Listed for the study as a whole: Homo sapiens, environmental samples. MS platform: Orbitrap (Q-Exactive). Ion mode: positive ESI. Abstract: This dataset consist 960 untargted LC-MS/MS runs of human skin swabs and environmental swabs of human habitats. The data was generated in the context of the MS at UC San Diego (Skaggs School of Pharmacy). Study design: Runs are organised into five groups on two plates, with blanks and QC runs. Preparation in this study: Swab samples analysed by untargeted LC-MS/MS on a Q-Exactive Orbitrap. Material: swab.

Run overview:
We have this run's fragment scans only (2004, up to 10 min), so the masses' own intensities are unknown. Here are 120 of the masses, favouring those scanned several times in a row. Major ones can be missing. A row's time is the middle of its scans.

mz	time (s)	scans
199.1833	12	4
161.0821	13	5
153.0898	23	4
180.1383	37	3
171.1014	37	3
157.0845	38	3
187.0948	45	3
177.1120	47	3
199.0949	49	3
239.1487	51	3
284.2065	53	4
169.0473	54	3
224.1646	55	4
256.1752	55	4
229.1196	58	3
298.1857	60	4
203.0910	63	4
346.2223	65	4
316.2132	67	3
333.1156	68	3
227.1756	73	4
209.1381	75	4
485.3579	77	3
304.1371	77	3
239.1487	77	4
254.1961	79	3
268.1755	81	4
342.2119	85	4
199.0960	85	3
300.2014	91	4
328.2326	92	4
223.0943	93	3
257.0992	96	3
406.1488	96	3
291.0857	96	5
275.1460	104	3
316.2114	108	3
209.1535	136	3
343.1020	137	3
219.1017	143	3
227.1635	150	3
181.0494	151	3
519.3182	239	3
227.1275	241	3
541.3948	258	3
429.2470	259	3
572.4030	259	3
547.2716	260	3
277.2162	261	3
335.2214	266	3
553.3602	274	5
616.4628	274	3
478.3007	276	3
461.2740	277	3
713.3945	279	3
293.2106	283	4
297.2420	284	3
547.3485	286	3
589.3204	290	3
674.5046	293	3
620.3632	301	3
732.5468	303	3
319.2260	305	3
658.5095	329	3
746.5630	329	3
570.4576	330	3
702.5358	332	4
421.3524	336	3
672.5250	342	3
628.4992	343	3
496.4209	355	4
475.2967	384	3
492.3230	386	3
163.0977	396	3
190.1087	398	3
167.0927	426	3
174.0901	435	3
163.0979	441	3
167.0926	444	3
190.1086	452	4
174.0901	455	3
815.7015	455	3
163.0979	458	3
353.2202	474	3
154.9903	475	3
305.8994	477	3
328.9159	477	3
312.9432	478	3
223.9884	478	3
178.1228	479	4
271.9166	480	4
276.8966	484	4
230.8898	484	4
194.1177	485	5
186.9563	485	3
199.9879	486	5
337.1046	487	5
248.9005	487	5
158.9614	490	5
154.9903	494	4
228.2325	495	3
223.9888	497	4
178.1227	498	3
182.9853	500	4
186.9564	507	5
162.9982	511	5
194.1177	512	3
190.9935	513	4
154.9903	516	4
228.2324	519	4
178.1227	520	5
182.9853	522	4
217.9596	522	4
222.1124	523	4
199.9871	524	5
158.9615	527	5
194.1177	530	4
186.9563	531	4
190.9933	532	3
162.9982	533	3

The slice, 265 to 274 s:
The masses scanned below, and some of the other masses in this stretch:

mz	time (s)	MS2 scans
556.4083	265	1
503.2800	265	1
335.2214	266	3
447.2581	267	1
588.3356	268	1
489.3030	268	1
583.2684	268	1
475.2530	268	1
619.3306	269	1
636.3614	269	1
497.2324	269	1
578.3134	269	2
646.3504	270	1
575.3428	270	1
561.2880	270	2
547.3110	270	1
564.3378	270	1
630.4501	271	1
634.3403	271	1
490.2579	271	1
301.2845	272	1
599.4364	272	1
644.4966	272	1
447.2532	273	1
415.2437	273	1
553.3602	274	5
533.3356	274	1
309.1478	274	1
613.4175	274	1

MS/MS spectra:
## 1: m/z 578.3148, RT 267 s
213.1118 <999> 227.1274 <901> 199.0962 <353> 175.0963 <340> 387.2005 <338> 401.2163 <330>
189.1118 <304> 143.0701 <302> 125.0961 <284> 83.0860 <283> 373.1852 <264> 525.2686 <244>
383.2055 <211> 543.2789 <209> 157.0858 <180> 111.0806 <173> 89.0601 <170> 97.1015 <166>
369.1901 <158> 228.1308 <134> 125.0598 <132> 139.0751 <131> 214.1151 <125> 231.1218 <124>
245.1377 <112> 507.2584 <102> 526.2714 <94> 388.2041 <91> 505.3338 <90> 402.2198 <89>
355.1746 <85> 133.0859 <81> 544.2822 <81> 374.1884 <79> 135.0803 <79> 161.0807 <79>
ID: Ion formula probably C27H48NO12+.
Peak assignments: 83.0860 C6H11+; 89.0601 C4H9O2+; 97.1015 C7H13+; 111.0806 C7H11O+; 125.0598 C7H9O2+; 125.0961 C8H13O+; 135.0803 C9H11O+; 139.0751 C8H11O2+; 143.0701 C7H11O3+; 157.0858 C8H13O3+; 161.0807 C7H13O4+; 175.0963 C8H15O4+; 189.1118 C9H17O4+; 199.0962 C10H15O4+; 213.1118 C11H17O4+; 227.1274 C12H19O4+; 231.1218 C11H19O5+; 245.1377 C12H21O5+; 355.1746 C18H27O7+; 369.1901 C19H29O7+; 373.1852 C18H29O8+; 383.2055 C20H31O7+; 387.2005 C19H31O8+; 401.2163 C20H33O8+; 507.2584 C27H39O9+; 525.2686 C27H41O10+ (loss of 2 H2O + NH3); 543.2789 C27H43O11+ (loss of H2O + NH3)

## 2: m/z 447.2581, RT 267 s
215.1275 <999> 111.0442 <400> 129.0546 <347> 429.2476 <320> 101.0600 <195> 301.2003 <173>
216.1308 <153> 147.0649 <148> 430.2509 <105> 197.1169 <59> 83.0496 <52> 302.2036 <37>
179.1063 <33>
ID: Likely formula C22H38O9 ([M+H]+, ion C22H39O9+). Confidence 0.96. Class: Carboxylic acids and derivatives.
Peak assignments: 83.0496 C5H7O+; 101.0600 C5H9O2+; 111.0442 C6H7O2+; 129.0546 C6H9O3+; 147.0649 C6H11O4+; 197.1169 C11H17O3+; 215.1275 C11H19O4+; 301.2003 C16H29O5+; 429.2476 C22H37O8+ (loss of H2O)

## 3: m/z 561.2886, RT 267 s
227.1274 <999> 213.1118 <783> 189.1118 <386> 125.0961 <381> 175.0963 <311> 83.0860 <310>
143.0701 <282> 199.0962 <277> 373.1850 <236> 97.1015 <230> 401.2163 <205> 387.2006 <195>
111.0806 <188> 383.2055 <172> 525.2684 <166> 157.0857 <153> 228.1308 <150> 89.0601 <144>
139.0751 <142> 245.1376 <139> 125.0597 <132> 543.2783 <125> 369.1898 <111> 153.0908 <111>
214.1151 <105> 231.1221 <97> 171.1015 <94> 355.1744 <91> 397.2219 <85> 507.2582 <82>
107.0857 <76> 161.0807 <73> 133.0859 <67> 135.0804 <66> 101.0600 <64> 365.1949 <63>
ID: Ion formula probably C27H45O12+.
Peak assignments: 83.0860 C6H11+; 89.0601 C4H9O2+; 97.1015 C7H13+; 101.0600 C5H9O2+; 107.0857 C8H11+; 111.0806 C7H11O+; 125.0597 C7H9O2+; 125.0961 C8H13O+; 135.0804 C9H11O+; 139.0751 C8H11O2+; 143.0701 C7H11O3+; 153.0908 C9H13O2+; 157.0857 C8H13O3+; 161.0807 C7H13O4+; 171.1015 C9H15O3+; 175.0963 C8H15O4+; 189.1118 C9H17O4+; 199.0962 C10H15O4+; 213.1118 C11H17O4+; 227.1274 C12H19O4+; 231.1221 C11H19O5+; 245.1376 C12H21O5+; 355.1744 C18H27O7+; 365.1949 C20H29O6+; 369.1898 C19H29O7+; 373.1850 C18H29O8+; 383.2055 C20H31O7+; 387.2006 C19H31O8+; 397.2219 C21H33O7+; 401.2163 C20H33O8+; 507.2582 C27H39O9+ (loss of 3 H2O); 525.2684 C27H41O10+ (loss of 2 H2O); 543.2783 C27H43O11+ (loss of H2O)

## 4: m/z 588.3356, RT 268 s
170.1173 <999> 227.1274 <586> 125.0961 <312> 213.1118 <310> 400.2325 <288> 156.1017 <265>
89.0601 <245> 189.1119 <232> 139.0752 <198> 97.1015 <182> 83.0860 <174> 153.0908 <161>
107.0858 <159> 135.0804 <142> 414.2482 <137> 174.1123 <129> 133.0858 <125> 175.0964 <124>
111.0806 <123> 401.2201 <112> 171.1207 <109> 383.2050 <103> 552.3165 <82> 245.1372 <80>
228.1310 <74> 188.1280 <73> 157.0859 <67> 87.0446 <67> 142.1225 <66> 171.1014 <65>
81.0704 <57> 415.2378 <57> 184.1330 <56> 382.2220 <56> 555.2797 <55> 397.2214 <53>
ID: Ion formula probably C29H50NO11+. Confidence 0.59.
Peak assignments: 81.0704 C6H9+; 83.0860 C6H11+; 87.0446 C4H7O2+; 89.0601 C4H9O2+; 97.1015 C7H13+; 107.0858 C8H11+; 111.0806 C7H11O+; 125.0961 C8H13O+; 135.0804 C9H11O+; 139.0752 C8H11O2+; 142.1225 C8H16NO+; 153.0908 C9H13O2+; 156.1017 C8H14NO2+; 157.0859 C8H13O3+; 170.1173 C9H16NO2+; 171.1014 C9H15O3+; 174.1123 C8H16NO3+; 175.0964 C8H15O4+; 184.1330 C10H18NO2+; 188.1280 C9H18NO3+; 189.1119 C9H17O4+; 213.1118 C11H17O4+; 227.1274 C12H19O4+; 382.2220 C20H32NO6+; 383.2050 C20H31O7+; 397.2214 C21H33O7+; 400.2325 C20H34NO7+; 414.2482 C21H36NO7+; 552.3165 C29H46NO9+ (loss of 2 H2O)

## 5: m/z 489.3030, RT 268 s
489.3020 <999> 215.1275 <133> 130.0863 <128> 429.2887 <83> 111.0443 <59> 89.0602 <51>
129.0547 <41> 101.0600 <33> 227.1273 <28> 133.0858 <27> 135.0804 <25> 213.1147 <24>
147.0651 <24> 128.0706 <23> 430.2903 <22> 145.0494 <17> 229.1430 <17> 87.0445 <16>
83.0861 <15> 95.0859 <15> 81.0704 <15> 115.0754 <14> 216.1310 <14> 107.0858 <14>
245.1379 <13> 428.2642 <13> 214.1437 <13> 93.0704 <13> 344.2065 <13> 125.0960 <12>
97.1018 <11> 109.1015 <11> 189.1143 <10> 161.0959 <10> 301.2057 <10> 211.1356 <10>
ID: Ion formula probably C23H46NaO9+. Another ion of the same compound would help confirm this. Confidence 0.75.
Peak assignments: 81.0704 C6H9+; 83.0861 C6H11+; 87.0445 C4H7O2+; 89.0602 C4H9O2+; 93.0704 C7H9+; 95.0859 C7H11+; 97.1018 C7H13+; 101.0600 C5H9O2+; 107.0858 C8H11+; 109.1015 C8H13+; 111.0443 C6H7O2+; 115.0754 C6H11O2+; 125.0960 C8H13O+; 129.0547 C6H9O3+; 135.0804 C9H11O+; 145.0494 C6H9O4+; 147.0651 C6H11O4+; 161.0959 C11H13O+; 215.1275 C11H19O4+; 227.1273 C12H19O4+; 229.1430 C12H21O4+; 245.1379 C12H21O5+; 489.3020 C23H46NaO9+ precursor

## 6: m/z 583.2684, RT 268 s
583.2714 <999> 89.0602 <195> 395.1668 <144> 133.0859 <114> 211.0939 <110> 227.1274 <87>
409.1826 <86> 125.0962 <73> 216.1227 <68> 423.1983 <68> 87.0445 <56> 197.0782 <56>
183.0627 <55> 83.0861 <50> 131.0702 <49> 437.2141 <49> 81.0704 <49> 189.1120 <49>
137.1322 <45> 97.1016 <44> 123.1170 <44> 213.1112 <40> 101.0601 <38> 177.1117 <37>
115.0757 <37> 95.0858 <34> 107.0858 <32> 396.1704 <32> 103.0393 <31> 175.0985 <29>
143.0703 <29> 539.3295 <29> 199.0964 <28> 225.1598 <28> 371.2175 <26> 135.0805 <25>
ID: Ion formula probably C27H44NaO12+. Another ion of the same compound would help confirm this. Confidence 0.69.
Peak assignments: 81.0704 C6H9+; 83.0861 C6H11+; 87.0445 C4H7O2+; 89.0602 C4H9O2+; 95.0858 C7H11+; 97.1016 C7H13+; 101.0601 C5H9O2+; 103.0393 C4H7O3+; 107.0858 C8H11+; 115.0757 C6H11O2+; 123.1170 C9H15+; 125.0962 C8H13O+; 131.0702 C6H11O3+; 135.0805 C9H11O+; 137.1322 C10H17+; 143.0703 C7H11O3+; 183.0627 C7H12NaO4+; 189.1120 C9H17O4+; 197.0782 C8H14NaO4+; 199.0964 C10H15O4+; 211.0939 C9H16NaO4+; 213.1112 C11H17O4+; 227.1274 C12H19O4+; 395.1668 C18H28NaO8+; 409.1826 C19H30NaO8+; 423.1983 C20H32NaO8+; 437.2141 C21H34NaO8+; 583.2714 C27H44NaO12+ precursor

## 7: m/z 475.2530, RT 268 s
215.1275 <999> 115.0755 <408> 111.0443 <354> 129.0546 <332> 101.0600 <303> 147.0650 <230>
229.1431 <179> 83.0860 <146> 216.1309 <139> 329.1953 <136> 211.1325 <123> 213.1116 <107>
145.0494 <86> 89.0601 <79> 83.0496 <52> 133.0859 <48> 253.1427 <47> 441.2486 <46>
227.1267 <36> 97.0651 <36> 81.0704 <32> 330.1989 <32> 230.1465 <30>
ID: Formula candidates: C23H39O10+, score 0.87. Under C23H39O10+: fragments: 329.1953 C17H29O6+, 253.1427 C14H21O4+, 229.1431 C12H21O4+, 215.1275 C11H19O4+, 213.1116 C11H17O4+, 211.1325 C12H19O3+, 147.0650 C6H11O4+, 145.0494 C6H9O4+, 129.0546 C6H9O3+, 115.0755 C6H11O2+, 111.0443 C6H7O2+, 101.0600 C5H9O2+, 89.0601 C4H9O2+, 83.0860 C6H11+, 83.0496 C5H7O+. Neutral losses: C6H10O4 to 329.1953.

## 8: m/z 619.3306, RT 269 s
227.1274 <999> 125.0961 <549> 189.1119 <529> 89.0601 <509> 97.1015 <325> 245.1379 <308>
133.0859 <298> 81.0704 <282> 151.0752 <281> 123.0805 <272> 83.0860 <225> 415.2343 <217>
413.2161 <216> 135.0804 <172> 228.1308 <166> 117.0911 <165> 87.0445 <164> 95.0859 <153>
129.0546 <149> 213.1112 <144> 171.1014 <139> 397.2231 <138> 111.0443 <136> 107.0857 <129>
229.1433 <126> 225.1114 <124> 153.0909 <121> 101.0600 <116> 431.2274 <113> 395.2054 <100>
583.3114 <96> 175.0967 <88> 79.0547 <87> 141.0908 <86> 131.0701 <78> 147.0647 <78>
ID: Composition C30H51O13+; not identified further. Another ion of the same compound would help confirm this. Confidence 0.93.
Peak assignments: 79.0547 C6H7+; 81.0704 C6H9+; 83.0860 C6H11+; 87.0445 C4H7O2+; 89.0601 C4H9O2+; 95.0859 C7H11+; 97.1015 C7H13+; 101.0600 C5H9O2+; 107.0857 C8H11+; 111.0443 C6H7O2+; 117.0911 C6H13O2+; 123.0805 C8H11O+; 125.0961 C8H13O+; 129.0546 C6H9O3+; 131.0701 C6H11O3+; 135.0804 C9H11O+; 141.0908 C8H13O2+; 147.0647 C6H11O4+; 151.0752 C9H11O2+; 153.0909 C9H13O2+; 171.1014 C9H15O3+; 175.0967 C8H15O4+; 189.1119 C9H17O4+; 213.1112 C11H17O4+; 225.1114 C12H17O4+; 227.1274 C12H19O4+; 229.1433 C12H21O4+; 245.1379 C12H21O5+; 395.2054 C21H31O7+; 397.2231 C21H33O7+; 413.2161 C21H33O8+; 415.2343 C21H35O8+; 431.2274 C21H35O9+; 583.3114 C30H47O11+ (loss of 2 H2O)

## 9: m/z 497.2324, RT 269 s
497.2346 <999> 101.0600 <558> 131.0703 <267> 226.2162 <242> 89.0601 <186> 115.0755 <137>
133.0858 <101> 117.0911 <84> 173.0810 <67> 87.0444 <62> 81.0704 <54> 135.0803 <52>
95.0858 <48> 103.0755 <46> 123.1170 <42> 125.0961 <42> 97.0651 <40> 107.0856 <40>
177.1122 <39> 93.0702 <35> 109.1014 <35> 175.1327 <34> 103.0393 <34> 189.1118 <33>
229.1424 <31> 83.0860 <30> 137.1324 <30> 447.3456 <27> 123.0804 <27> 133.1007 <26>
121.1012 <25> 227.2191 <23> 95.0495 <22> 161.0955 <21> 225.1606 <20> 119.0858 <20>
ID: Formula candidates: C24H37N2O7S+, score 0.10. Small ions: 137.1324 C10H17+, 123.1170 C9H15+, 109.1014 C8H13+, 107.0856 C8H11+, 103.0755 C5H11O2+, 103.0393 C4H7O3+, 101.0600 C5H9O2+, 97.0651 C6H9O+, 95.0858 C7H11+, 93.0702 C7H9+, 89.0601 C4H9O2+, 87.0444 C4H7O2+, 83.0860 C6H11+, 81.0704 C6H9+. Often a marker: 89.0601 (polyethylene glycol unit); isomers are possible.

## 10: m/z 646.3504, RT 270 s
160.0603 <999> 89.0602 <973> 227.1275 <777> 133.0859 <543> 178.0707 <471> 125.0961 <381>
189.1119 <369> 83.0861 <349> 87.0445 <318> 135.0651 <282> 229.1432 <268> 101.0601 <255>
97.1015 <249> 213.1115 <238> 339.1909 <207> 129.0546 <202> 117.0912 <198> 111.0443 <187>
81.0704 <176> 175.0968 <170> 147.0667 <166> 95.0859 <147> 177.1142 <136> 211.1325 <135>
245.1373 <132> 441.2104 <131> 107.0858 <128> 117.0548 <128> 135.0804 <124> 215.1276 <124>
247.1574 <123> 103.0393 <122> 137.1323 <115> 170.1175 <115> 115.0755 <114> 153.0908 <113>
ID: Formula candidates: C35H53NO8P+, score 0.15. Small ions: 137.1323 C10H17+, 117.0912 C6H13O2+, 117.0548 C5H9O3+, 115.0755 C6H11O2+, 111.0443 C6H7O2+, 107.0858 C8H11+, 103.0393 C4H7O3+, 101.0601 C5H9O2+, 97.1015 C7H13+, 95.0859 C7H11+, 89.0602 C4H9O2+, 87.0445 C4H7O2+, 83.0861 C6H11+, 81.0704 C6H9+. Often a marker: 89.0602 (polyethylene glycol unit); isomers are possible.

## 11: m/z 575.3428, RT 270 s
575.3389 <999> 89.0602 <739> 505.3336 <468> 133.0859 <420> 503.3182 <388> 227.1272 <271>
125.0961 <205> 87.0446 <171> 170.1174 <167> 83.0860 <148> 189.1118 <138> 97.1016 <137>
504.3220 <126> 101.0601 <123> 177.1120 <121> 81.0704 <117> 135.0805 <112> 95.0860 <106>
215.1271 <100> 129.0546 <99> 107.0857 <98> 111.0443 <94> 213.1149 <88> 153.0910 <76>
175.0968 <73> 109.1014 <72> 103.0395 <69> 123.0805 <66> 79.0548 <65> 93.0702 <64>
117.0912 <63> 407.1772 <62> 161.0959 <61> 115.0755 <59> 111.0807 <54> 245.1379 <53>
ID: Small ions: 117.0912 C6H13O2+, 115.0755 C6H11O2+, 111.0807 C7H11O+, 111.0443 C6H7O2+, 109.1014 C8H13+, 107.0857 C8H11+, 103.0395 C4H7O3+, 101.0601 C5H9O2+, 97.1016 C7H13+, 95.0860 C7H11+, 93.0702 C7H9+, 89.0602 C4H9O2+, 87.0446 C4H7O2+, 83.0860 C6H11+, 81.0704 C6H9+, 79.0548 C6H7+. Often a marker: 89.0602 (polyethylene glycol unit); isomers are possible.

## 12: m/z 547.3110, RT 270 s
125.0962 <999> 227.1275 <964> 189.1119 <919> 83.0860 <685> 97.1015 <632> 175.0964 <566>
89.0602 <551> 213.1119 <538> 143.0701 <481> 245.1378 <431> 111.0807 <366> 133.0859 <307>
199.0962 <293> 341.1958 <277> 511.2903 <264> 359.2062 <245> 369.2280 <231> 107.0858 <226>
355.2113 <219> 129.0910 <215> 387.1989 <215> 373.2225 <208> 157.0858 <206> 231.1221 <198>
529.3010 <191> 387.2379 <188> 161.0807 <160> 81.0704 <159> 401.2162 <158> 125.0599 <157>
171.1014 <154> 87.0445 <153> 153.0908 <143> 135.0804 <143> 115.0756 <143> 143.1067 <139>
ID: Ion formula probably C27H47O11+.
Peak assignments: 81.0704 C6H9+; 83.0860 C6H11+; 87.0445 C4H7O2+; 89.0602 C4H9O2+; 97.1015 C7H13+; 107.0858 C8H11+; 111.0807 C7H11O+; 115.0756 C6H11O2+; 125.0599 C7H9O2+; 125.0962 C8H13O+; 129.0910 C7H13O2+; 135.0804 C9H11O+; 143.0701 C7H11O3+; 143.1067 C8H15O2+; 153.0908 C9H13O2+; 157.0858 C8H13O3+; 161.0807 C7H13O4+; 171.1014 C9H15O3+; 175.0964 C8H15O4+; 189.1119 C9H17O4+; 199.0962 C10H15O4+; 213.1119 C11H17O4+; 227.1275 C12H19O4+; 231.1221 C11H19O5+; 245.1378 C12H21O5+; 341.1958 C18H29O6+; 355.2113 C19H31O6+; 359.2062 C18H31O7+; 369.2280 C20H33O6+; 373.2225 C19H33O7+; 387.2379 C20H35O7+; 401.2162 C20H33O8+; 511.2903 C27H43O9+ (loss of 2 H2O); 529.3010 C27H45O10+ (loss of H2O)

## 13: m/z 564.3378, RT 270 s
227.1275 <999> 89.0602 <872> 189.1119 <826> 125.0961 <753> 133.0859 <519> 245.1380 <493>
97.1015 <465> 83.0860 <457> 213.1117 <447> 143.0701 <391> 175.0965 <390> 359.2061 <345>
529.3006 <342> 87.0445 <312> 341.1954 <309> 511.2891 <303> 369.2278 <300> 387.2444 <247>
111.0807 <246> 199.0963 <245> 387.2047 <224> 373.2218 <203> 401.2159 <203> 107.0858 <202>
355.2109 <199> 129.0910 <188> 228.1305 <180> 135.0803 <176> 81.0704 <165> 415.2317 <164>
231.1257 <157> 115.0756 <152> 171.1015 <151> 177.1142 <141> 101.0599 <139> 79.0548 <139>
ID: Ion formula probably C27H50NO11+.
Peak assignments: 79.0548 C6H7+; 81.0704 C6H9+; 83.0860 C6H11+; 87.0445 C4H7O2+; 89.0602 C4H9O2+; 97.1015 C7H13+; 101.0599 C5H9O2+; 107.0858 C8H11+; 111.0807 C7H11O+; 115.0756 C6H11O2+; 125.0961 C8H13O+; 129.0910 C7H13O2+; 135.0803 C9H11O+; 143.0701 C7H11O3+; 171.1015 C9H15O3+; 175.0965 C8H15O4+; 189.1119 C9H17O4+; 199.0963 C10H15O4+; 213.1117 C11H17O4+; 227.1275 C12H19O4+; 231.1257 C14H17NO2+•; 245.1380 C12H21O5+; 341.1954 C18H29O6+; 355.2109 C19H31O6+; 359.2061 C18H31O7+; 369.2278 C20H33O6+; 373.2218 C19H33O7+; 401.2159 C20H33O8+; 415.2317 C21H35O8+; 511.2891 C27H43O9+ (loss of 2 H2O + NH3); 529.3006 C27H45O10+ (loss of H2O + NH3)

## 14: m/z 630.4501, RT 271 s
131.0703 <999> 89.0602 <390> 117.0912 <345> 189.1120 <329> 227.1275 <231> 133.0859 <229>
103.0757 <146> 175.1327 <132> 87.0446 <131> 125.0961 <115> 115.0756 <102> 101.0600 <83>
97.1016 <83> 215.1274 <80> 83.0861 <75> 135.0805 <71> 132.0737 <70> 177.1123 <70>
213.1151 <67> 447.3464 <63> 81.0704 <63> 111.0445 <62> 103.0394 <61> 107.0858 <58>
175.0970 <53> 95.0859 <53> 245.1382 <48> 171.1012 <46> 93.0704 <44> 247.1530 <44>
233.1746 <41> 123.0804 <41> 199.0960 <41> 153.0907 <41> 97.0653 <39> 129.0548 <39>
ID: Small ions: 117.0912 C6H13O2+, 115.0756 C6H11O2+, 111.0445 C6H7O2+, 107.0858 C8H11+, 103.0757 C5H11O2+, 103.0394 C4H7O3+, 101.0600 C5H9O2+, 97.1016 C7H13+, 95.0859 C7H11+, 89.0602 C4H9O2+, 87.0446 C4H7O2+, 83.0861 C6H11+, 81.0704 C6H9+. Often a marker: 89.0602 (polyethylene glycol unit); isomers are possible.

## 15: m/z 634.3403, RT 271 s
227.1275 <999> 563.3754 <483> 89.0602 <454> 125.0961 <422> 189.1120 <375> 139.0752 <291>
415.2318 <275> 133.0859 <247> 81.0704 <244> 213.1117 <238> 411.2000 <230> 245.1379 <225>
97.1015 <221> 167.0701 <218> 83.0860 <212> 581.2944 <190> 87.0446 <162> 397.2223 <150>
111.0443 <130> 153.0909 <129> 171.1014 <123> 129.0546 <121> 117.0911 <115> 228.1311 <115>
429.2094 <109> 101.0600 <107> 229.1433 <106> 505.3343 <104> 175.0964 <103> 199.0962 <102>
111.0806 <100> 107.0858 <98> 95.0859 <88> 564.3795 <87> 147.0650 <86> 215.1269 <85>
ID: Ion formula probably C30H52NO13+. Confidence 0.69.
Peak assignments: 81.0704 C6H9+; 83.0860 C6H11+; 87.0446 C4H7O2+; 89.0602 C4H9O2+; 95.0859 C7H11+; 97.1015 C7H13+; 101.0600 C5H9O2+; 107.0858 C8H11+; 111.0443 C6H7O2+; 111.0806 C7H11O+; 117.0911 C6H13O2+; 125.0961 C8H13O+; 129.0546 C6H9O3+; 139.0752 C8H11O2+; 147.0650 C6H11O4+; 153.0909 C9H13O2+; 167.0701 C9H11O3+; 171.1014 C9H15O3+; 175.0964 C8H15O4+; 189.1120 C9H17O4+; 199.0962 C10H15O4+; 213.1117 C11H17O4+; 215.1269 C11H19O4+; 227.1275 C12H19O4+; 229.1433 C12H21O4+; 245.1379 C12H21O5+; 397.2223 C21H33O7+; 411.2000 C21H31O8+; 415.2318 C21H35O8+; 581.2944 C30H45O11+ (loss of 2 H2O + NH3)

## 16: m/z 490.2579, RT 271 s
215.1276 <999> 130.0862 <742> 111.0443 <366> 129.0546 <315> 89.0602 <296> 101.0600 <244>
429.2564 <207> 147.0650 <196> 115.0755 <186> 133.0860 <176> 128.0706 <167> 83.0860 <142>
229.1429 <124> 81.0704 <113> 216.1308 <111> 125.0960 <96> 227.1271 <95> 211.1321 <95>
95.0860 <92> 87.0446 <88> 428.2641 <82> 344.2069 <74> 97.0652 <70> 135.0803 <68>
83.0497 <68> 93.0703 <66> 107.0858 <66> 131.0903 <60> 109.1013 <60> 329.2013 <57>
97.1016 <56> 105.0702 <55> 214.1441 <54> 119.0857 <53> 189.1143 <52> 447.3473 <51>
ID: Formula candidates: C22H40N3O7S+, score 0.19. Small ions: 119.0857 C9H11+, 115.0755 C6H11O2+, 111.0443 C6H7O2+, 109.1013 C8H13+, 107.0858 C8H11+, 105.0702 C8H9+, 101.0600 C5H9O2+, 97.1016 C7H13+, 97.0652 C6H9O+, 95.0860 C7H11+, 93.0703 C7H9+, 89.0602 C4H9O2+, 87.0446 C4H7O2+, 83.0860 C6H11+, 83.0497 C5H7O+, 81.0704 C6H9+. Often a marker: 89.0602 (polyethylene glycol unit); isomers are possible.

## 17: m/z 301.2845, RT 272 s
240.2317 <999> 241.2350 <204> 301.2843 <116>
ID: [M+H]+ of C17H36N2O2; probably lauramidopropyl dimethylamine oxide, CCCCCCCCCCCC(=O)NCCC[N+](C)(C)[O-] or a near isomer. Confidence 0.76. Class: Fatty Acyls.
Peak assignments: 240.2317 C15H30NO+ (loss of C2H7NO); 301.2843 C17H37N2O2+ precursor

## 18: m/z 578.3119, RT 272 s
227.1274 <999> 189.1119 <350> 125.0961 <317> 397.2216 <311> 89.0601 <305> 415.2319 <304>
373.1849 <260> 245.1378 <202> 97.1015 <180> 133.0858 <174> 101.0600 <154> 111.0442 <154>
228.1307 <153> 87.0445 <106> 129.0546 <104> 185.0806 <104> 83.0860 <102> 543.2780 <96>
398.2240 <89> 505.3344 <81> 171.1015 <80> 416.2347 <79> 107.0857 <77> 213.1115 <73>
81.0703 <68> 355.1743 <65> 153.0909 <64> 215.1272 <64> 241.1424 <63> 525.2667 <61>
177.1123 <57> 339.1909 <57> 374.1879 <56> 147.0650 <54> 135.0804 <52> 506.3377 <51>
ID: Small ions: 111.0442 C6H7O2+, 107.0857 C8H11+, 101.0600 C5H9O2+, 97.1015 C7H13+, 89.0601 C4H9O2+, 87.0445 C4H7O2+, 83.0860 C6H11+, 81.0703 C6H9+. Often a marker: 89.0601 (polyethylene glycol unit); isomers are possible.

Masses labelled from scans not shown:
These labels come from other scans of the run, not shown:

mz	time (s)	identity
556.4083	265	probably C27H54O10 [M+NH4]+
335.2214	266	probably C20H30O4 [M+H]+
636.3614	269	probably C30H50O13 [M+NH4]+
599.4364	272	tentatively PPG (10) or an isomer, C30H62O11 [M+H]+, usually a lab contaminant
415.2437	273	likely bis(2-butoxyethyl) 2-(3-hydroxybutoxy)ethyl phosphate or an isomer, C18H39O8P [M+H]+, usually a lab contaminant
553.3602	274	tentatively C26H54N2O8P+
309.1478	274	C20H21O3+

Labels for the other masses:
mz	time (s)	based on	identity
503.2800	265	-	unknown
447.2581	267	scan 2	probably C22H38O9 [M+H]+
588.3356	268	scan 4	tentatively C29H50NO11+
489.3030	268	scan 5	tentatively C23H46NaO9+
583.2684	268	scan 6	tentatively C27H44NaO12+
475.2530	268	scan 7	unknown
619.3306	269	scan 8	probably C30H51O13+
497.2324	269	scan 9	unknown
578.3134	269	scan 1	tentatively C27H48NO12+
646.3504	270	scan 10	unknown
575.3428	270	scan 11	unknown
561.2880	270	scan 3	tentatively C27H45O12+
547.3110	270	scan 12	tentatively C27H47O11+
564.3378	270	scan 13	tentatively C27H50NO11+
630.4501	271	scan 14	unknown
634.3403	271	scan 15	tentatively C30H52NO13+
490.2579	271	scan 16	unknown
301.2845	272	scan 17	likely lauramidopropyl dimethylamine oxide or an isomer, C17H36N2O2 [M+H]+, usually a lab contaminant
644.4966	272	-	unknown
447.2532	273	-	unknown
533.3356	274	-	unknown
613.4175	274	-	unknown